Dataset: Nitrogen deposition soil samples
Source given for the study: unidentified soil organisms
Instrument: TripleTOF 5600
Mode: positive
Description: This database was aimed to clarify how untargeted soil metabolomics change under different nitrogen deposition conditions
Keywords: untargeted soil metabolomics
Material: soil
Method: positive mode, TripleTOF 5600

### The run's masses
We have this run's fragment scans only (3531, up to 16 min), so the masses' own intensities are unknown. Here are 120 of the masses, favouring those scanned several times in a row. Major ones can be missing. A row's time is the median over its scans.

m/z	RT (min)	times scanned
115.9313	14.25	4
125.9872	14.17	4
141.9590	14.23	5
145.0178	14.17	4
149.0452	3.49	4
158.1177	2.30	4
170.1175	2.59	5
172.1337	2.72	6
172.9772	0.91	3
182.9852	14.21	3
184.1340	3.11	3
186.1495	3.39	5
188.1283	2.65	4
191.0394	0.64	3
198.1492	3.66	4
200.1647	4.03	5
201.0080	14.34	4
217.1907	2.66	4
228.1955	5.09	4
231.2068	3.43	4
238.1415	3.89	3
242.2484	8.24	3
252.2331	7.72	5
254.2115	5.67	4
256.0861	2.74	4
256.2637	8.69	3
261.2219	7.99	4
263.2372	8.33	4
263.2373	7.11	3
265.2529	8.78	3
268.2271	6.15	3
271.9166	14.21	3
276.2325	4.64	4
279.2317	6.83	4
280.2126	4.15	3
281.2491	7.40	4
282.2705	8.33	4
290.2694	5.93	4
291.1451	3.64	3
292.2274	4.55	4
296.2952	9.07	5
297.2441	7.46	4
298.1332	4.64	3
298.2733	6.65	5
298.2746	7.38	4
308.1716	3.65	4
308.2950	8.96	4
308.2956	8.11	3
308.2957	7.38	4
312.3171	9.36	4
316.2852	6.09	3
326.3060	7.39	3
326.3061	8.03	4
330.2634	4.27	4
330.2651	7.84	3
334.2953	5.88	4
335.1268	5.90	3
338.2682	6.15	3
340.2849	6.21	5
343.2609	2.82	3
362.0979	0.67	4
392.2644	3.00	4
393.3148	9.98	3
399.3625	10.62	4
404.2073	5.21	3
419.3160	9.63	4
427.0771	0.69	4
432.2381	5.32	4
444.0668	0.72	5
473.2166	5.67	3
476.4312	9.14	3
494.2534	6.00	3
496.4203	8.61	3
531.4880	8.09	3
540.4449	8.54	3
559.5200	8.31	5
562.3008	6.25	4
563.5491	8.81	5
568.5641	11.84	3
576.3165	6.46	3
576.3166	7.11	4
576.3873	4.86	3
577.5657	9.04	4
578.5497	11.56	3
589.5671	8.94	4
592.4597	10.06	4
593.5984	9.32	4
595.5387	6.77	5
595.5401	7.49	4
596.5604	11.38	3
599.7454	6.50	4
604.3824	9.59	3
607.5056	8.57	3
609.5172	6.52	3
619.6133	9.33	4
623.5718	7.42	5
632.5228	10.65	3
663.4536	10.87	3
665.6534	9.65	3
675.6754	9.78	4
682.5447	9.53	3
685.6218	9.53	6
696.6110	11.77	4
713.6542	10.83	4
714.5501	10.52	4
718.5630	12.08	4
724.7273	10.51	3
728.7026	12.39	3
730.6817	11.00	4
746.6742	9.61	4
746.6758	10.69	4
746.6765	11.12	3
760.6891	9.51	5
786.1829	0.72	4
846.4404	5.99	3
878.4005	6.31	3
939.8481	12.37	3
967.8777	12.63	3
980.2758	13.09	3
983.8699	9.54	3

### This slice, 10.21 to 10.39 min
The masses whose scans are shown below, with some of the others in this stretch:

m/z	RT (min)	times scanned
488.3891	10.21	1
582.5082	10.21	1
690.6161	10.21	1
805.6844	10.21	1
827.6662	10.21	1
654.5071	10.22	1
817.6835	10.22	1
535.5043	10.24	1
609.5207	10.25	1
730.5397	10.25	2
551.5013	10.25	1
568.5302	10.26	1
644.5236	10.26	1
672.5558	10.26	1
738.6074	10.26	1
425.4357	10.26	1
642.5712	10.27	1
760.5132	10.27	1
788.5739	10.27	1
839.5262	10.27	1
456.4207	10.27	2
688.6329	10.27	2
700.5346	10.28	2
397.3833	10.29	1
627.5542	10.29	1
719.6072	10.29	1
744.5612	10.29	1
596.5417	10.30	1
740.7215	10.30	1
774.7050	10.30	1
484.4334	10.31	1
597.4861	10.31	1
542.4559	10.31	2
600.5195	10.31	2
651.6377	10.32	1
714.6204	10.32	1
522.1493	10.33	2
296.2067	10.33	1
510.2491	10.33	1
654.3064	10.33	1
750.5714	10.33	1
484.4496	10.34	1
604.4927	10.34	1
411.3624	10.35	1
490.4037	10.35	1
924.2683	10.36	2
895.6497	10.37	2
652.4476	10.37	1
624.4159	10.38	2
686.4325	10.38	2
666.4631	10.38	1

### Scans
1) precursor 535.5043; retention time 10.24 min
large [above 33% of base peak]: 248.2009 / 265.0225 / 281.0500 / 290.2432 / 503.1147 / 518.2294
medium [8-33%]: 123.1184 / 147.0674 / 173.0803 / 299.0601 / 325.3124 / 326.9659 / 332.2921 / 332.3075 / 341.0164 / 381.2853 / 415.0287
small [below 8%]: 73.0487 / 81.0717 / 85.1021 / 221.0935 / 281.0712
Small ions: 123.1184 C9H15+, 85.1021 C6H13+. No confident formula. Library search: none.

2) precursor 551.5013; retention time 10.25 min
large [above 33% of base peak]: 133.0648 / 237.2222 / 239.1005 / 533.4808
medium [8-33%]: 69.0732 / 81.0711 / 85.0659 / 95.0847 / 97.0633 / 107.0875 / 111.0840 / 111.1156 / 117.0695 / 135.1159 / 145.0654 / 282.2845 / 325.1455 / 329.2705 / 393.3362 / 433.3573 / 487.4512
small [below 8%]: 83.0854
Ion formula probably C35H67O4+. A better scan would help confirm this.

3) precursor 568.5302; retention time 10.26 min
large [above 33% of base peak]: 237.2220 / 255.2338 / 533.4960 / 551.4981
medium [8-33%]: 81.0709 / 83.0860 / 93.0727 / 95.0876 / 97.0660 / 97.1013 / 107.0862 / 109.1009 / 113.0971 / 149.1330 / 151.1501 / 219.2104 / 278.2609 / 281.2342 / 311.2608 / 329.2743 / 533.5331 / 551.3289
Precursor loses H2O + NH3 to 533.4960. Likely formula C35H66O4 ([M+NH4]+, ion C35H70NO4+).
Ranked candidates for C35H66O4 [M+NH4]+: 2-[(Z)-pentadec-10-enoyl]oxyicosanoic acid, CCCCC=CCCCCCCCCC(=O)OC(CCCCCCCCCCCCCCCCCC)C(=O)O: 0.04; 2-[(Z)-heptadec-10-enoyl]oxyoctadecanoic acid, CCCCCCC=CCCCCCCCCC(=O)OC(CCCCCCCCCCCCCCCC)C(=O)O: 0.03; 2-[(Z)-icos-11-enoyl]oxypentadecanoic acid, CCCCCCCCC=CCCCCCCCCCC(=O)OC(CCCCCCCCCCCCC)C(=O)O: 0.03; 8-[(Z)-nonadec-9-enoyl]oxyhexadecanoic acid, CCCCCCCCCC=CCCCCCCCC(=O)OC(CCCCCCCC)CCCCCCC(=O)O: 0.03; 3-[(Z)-nonadec-10-enoyl]oxyhexadecanoic acid, CCCCCCCCC=CCCCCCCCCC(=O)OC(CCCCCCCCCCCCC)CC(=O)O: 0.03; other: 0.84

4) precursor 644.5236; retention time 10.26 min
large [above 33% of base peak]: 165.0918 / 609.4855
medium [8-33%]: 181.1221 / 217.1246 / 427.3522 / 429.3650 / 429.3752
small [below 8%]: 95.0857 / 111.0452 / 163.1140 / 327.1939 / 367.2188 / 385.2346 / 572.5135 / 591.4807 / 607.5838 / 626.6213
Precursor loses H2O + NH3 to 609.4855. Likely formula C40H66O5 ([M+NH4]+, ion C40H70NO5+).

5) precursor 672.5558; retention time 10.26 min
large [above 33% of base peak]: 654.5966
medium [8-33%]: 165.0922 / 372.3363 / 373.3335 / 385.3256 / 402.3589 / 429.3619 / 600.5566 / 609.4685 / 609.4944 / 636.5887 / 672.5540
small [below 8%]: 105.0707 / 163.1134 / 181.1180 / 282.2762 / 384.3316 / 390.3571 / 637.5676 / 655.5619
Small ions: 163.1134 C11H15O+, 105.0707 C8H9+. No confident formula. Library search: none.

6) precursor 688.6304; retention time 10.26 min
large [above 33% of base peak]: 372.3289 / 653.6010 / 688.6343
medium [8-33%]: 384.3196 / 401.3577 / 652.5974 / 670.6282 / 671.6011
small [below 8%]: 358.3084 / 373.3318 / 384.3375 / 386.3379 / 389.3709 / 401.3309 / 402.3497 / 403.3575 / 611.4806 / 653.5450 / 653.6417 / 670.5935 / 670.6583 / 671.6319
Precursor loses NH3 to 671.6011. Ranked ion formulas (unconfirmed): C43H82N3O3+ 0.24. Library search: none.

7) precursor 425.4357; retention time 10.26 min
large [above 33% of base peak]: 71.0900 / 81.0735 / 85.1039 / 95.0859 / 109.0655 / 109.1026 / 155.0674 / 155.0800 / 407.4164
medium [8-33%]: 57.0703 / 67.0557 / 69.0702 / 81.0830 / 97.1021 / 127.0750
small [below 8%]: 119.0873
The ion is C28H57O2+. A better scan would help confirm this.

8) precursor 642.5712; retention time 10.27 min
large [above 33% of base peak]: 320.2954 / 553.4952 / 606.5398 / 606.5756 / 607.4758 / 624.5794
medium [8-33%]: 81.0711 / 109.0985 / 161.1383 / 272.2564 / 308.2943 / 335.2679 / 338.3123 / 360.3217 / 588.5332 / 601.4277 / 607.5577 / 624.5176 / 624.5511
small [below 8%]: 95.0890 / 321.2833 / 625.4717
Ion formula probably C38H76NO6+. A better scan would help confirm this.

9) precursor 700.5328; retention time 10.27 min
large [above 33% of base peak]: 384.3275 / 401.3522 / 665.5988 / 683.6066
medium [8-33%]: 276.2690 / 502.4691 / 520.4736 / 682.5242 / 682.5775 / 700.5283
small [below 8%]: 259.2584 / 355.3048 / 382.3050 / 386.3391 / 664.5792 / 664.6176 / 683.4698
Precursor loses H2O to 682.5242. Ion formula probably C39H74NO9+.

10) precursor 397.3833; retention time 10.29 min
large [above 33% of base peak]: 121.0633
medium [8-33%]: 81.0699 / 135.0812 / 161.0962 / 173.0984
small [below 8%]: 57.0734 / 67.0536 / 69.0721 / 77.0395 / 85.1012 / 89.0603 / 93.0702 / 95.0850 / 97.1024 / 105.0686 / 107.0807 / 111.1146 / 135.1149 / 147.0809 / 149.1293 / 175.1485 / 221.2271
Small ions: 97.1024 C7H13+, 93.0702 C7H9+, 81.0699 C6H9+. No confident formula. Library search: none.

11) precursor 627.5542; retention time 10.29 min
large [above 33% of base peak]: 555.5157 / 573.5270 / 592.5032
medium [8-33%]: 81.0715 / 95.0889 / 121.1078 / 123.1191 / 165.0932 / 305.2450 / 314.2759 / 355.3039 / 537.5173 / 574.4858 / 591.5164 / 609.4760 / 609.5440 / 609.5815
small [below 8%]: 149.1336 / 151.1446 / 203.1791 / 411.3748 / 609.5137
Precursor loses H2O to 609.5440. Ion formula probably C38H75O6+.

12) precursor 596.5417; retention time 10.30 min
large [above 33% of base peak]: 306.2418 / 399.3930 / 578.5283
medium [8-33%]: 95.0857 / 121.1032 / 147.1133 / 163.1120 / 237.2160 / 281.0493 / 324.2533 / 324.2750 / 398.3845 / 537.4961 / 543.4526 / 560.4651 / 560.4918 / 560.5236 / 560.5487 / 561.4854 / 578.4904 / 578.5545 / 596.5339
Precursor loses 2 H2O to 560.5236. Ion formula probably C40H70NO2+.

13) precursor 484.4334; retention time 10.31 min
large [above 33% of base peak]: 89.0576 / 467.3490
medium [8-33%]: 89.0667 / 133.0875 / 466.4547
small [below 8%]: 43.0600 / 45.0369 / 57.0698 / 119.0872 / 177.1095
Ion formula probably C27H59NNaO4+. Another ion of the same compound would help confirm this. Some main peaks are unassigned, so the spectrum may be mixed.

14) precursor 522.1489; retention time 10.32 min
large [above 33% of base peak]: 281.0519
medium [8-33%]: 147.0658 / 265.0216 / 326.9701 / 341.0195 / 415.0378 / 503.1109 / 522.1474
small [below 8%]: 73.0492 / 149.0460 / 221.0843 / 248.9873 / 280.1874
Reads as siloxane background ion.

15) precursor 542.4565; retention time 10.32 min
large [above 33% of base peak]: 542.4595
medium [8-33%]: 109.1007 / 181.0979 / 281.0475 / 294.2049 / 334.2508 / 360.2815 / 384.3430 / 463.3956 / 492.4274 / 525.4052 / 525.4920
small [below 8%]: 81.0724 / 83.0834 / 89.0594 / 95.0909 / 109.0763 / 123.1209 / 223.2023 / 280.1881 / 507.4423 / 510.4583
Small ions: 109.0763 C6H9N2+, 89.0594 C4H9O2+. No confident formula. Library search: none.

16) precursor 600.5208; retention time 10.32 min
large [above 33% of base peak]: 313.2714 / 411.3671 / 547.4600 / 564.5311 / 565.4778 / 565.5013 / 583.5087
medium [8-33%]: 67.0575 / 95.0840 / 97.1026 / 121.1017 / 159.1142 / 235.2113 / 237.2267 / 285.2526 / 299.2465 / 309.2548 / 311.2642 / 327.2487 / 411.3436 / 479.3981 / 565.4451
Ion formula probably C35H70NO6+. A better scan would help confirm this.

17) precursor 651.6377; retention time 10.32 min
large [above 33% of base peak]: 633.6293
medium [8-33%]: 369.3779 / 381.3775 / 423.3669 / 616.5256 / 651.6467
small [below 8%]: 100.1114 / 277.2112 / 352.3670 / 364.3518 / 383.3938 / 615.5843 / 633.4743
Precursor loses H2O to 633.6293. Likely formula C41H82N2O3 ([M+H]+, ion C41H83N2O3+). Class: Fatty Acyls. A better scan would help confirm this.

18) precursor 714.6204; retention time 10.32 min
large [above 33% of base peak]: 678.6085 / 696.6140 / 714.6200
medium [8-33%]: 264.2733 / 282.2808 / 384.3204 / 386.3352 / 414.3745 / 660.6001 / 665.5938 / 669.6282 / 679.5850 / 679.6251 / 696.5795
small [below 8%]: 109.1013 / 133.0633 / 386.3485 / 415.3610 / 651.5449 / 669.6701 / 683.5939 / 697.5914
Precursor loses H2O to 696.6140, H2O + NH3 to 679.5850. Ion formula probably C42H84NO7+. A better scan would help confirm this.

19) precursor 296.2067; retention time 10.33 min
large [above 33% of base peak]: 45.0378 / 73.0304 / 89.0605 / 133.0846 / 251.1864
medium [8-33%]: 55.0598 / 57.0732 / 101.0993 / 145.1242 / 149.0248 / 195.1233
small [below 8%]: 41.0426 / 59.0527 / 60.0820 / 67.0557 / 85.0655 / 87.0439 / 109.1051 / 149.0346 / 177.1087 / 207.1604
Precursor loses CH3NO to 251.1864. Small ions: 89.0605 C4H9O2+. No confident formula. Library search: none.

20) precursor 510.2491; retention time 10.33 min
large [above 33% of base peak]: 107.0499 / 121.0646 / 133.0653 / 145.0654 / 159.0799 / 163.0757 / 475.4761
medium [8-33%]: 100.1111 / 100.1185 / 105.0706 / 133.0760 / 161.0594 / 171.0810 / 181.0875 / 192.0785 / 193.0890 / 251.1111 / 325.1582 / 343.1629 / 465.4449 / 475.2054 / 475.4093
The ion is C29H36NO7+. A better scan would help confirm this.

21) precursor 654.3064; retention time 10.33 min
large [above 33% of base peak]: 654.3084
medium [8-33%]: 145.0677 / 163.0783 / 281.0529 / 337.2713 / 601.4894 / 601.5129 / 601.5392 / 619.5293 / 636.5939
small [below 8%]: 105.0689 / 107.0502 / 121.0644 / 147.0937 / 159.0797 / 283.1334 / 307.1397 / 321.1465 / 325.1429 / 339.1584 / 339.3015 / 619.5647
Small ions: 107.0502 C7H7O+. No confident formula. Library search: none.

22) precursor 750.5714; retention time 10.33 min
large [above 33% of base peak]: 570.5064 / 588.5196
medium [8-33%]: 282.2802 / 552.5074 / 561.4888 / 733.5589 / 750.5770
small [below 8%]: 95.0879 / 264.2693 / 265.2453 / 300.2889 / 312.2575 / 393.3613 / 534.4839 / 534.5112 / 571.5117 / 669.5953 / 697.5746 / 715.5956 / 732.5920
Precursor loses C6H10O5 to 588.5196, C6H12O6 to 570.5064. Tentatively the lipid HexCer 34:0;O5 (C40H79NO11, [M+H]+).

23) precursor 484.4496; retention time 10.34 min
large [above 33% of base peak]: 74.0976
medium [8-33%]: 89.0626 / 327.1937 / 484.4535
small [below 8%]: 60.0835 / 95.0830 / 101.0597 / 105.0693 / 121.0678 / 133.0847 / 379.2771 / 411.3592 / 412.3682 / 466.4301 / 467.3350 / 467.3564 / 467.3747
Small ions: 74.0976 C4H12N+. Ranked ion formulas (unconfirmed): C33H58NO+ 0.19. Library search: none.

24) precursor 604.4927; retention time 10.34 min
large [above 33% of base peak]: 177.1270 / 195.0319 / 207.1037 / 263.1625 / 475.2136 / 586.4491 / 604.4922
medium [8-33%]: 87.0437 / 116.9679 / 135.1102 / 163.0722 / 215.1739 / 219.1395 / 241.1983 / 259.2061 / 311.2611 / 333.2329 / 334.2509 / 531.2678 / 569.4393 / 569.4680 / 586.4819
Precursor loses H2O to 586.4819. Ion formula probably C37H66NO5+.

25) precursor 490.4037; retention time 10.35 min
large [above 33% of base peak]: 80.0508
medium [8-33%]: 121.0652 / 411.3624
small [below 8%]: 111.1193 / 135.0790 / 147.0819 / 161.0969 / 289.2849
Ion formula probably C34H52NO+.

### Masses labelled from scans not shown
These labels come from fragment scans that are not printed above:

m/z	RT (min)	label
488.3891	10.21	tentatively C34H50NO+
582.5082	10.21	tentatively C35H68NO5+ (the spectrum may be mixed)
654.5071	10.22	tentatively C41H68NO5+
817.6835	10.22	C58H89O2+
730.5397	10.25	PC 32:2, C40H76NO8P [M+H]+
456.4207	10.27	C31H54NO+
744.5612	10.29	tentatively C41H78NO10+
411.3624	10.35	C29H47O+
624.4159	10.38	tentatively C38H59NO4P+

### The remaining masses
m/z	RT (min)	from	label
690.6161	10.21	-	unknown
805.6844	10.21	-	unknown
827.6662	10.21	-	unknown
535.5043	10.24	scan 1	unknown
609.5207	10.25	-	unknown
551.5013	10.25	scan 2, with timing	probably [M+H]+ of the molecule that gives 568.5302 (C35H66O4)
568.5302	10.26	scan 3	probably C35H66O4 [M+NH4]+
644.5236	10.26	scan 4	probably C40H66O5 [M+NH4]+
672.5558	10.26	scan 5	unknown
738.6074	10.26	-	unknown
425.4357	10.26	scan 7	probably C28H57O2+
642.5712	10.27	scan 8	tentatively C38H76NO6+
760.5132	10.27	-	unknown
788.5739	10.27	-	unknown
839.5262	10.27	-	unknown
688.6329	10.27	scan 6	unknown
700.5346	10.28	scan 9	tentatively C39H74NO9+
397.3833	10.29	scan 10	unknown
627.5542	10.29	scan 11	tentatively C38H75O6+
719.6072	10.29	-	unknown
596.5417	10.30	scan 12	tentatively C40H70NO2+
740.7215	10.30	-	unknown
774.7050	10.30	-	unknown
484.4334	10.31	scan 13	tentatively C27H59NNaO4+ (the spectrum may be mixed)
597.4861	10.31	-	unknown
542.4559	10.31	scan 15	unknown
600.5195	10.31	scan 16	tentatively C35H70NO6+
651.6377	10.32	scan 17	probably C41H82N2O3 [M+H]+
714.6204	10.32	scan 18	tentatively C42H84NO7+
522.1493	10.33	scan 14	probably a siloxane background ion
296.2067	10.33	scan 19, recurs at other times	unknown (perhaps background, or a peak's tail)
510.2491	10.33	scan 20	probably C29H36NO7+
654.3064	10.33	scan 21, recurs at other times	unknown (perhaps background, or a peak's tail)
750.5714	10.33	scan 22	tentatively HexCer 34:0;O5, C40H79NO11 [M+H]+
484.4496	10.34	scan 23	unknown
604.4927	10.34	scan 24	tentatively C37H66NO5+
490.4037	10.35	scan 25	tentatively C34H52NO+
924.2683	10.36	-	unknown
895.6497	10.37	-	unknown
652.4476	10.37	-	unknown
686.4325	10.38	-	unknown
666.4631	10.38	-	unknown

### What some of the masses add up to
- At 10.26 min, 2 masses probably come from one molecule, C35H66O4: 568.5302 [M+NH4]+ and 551.5013 [M+H]+.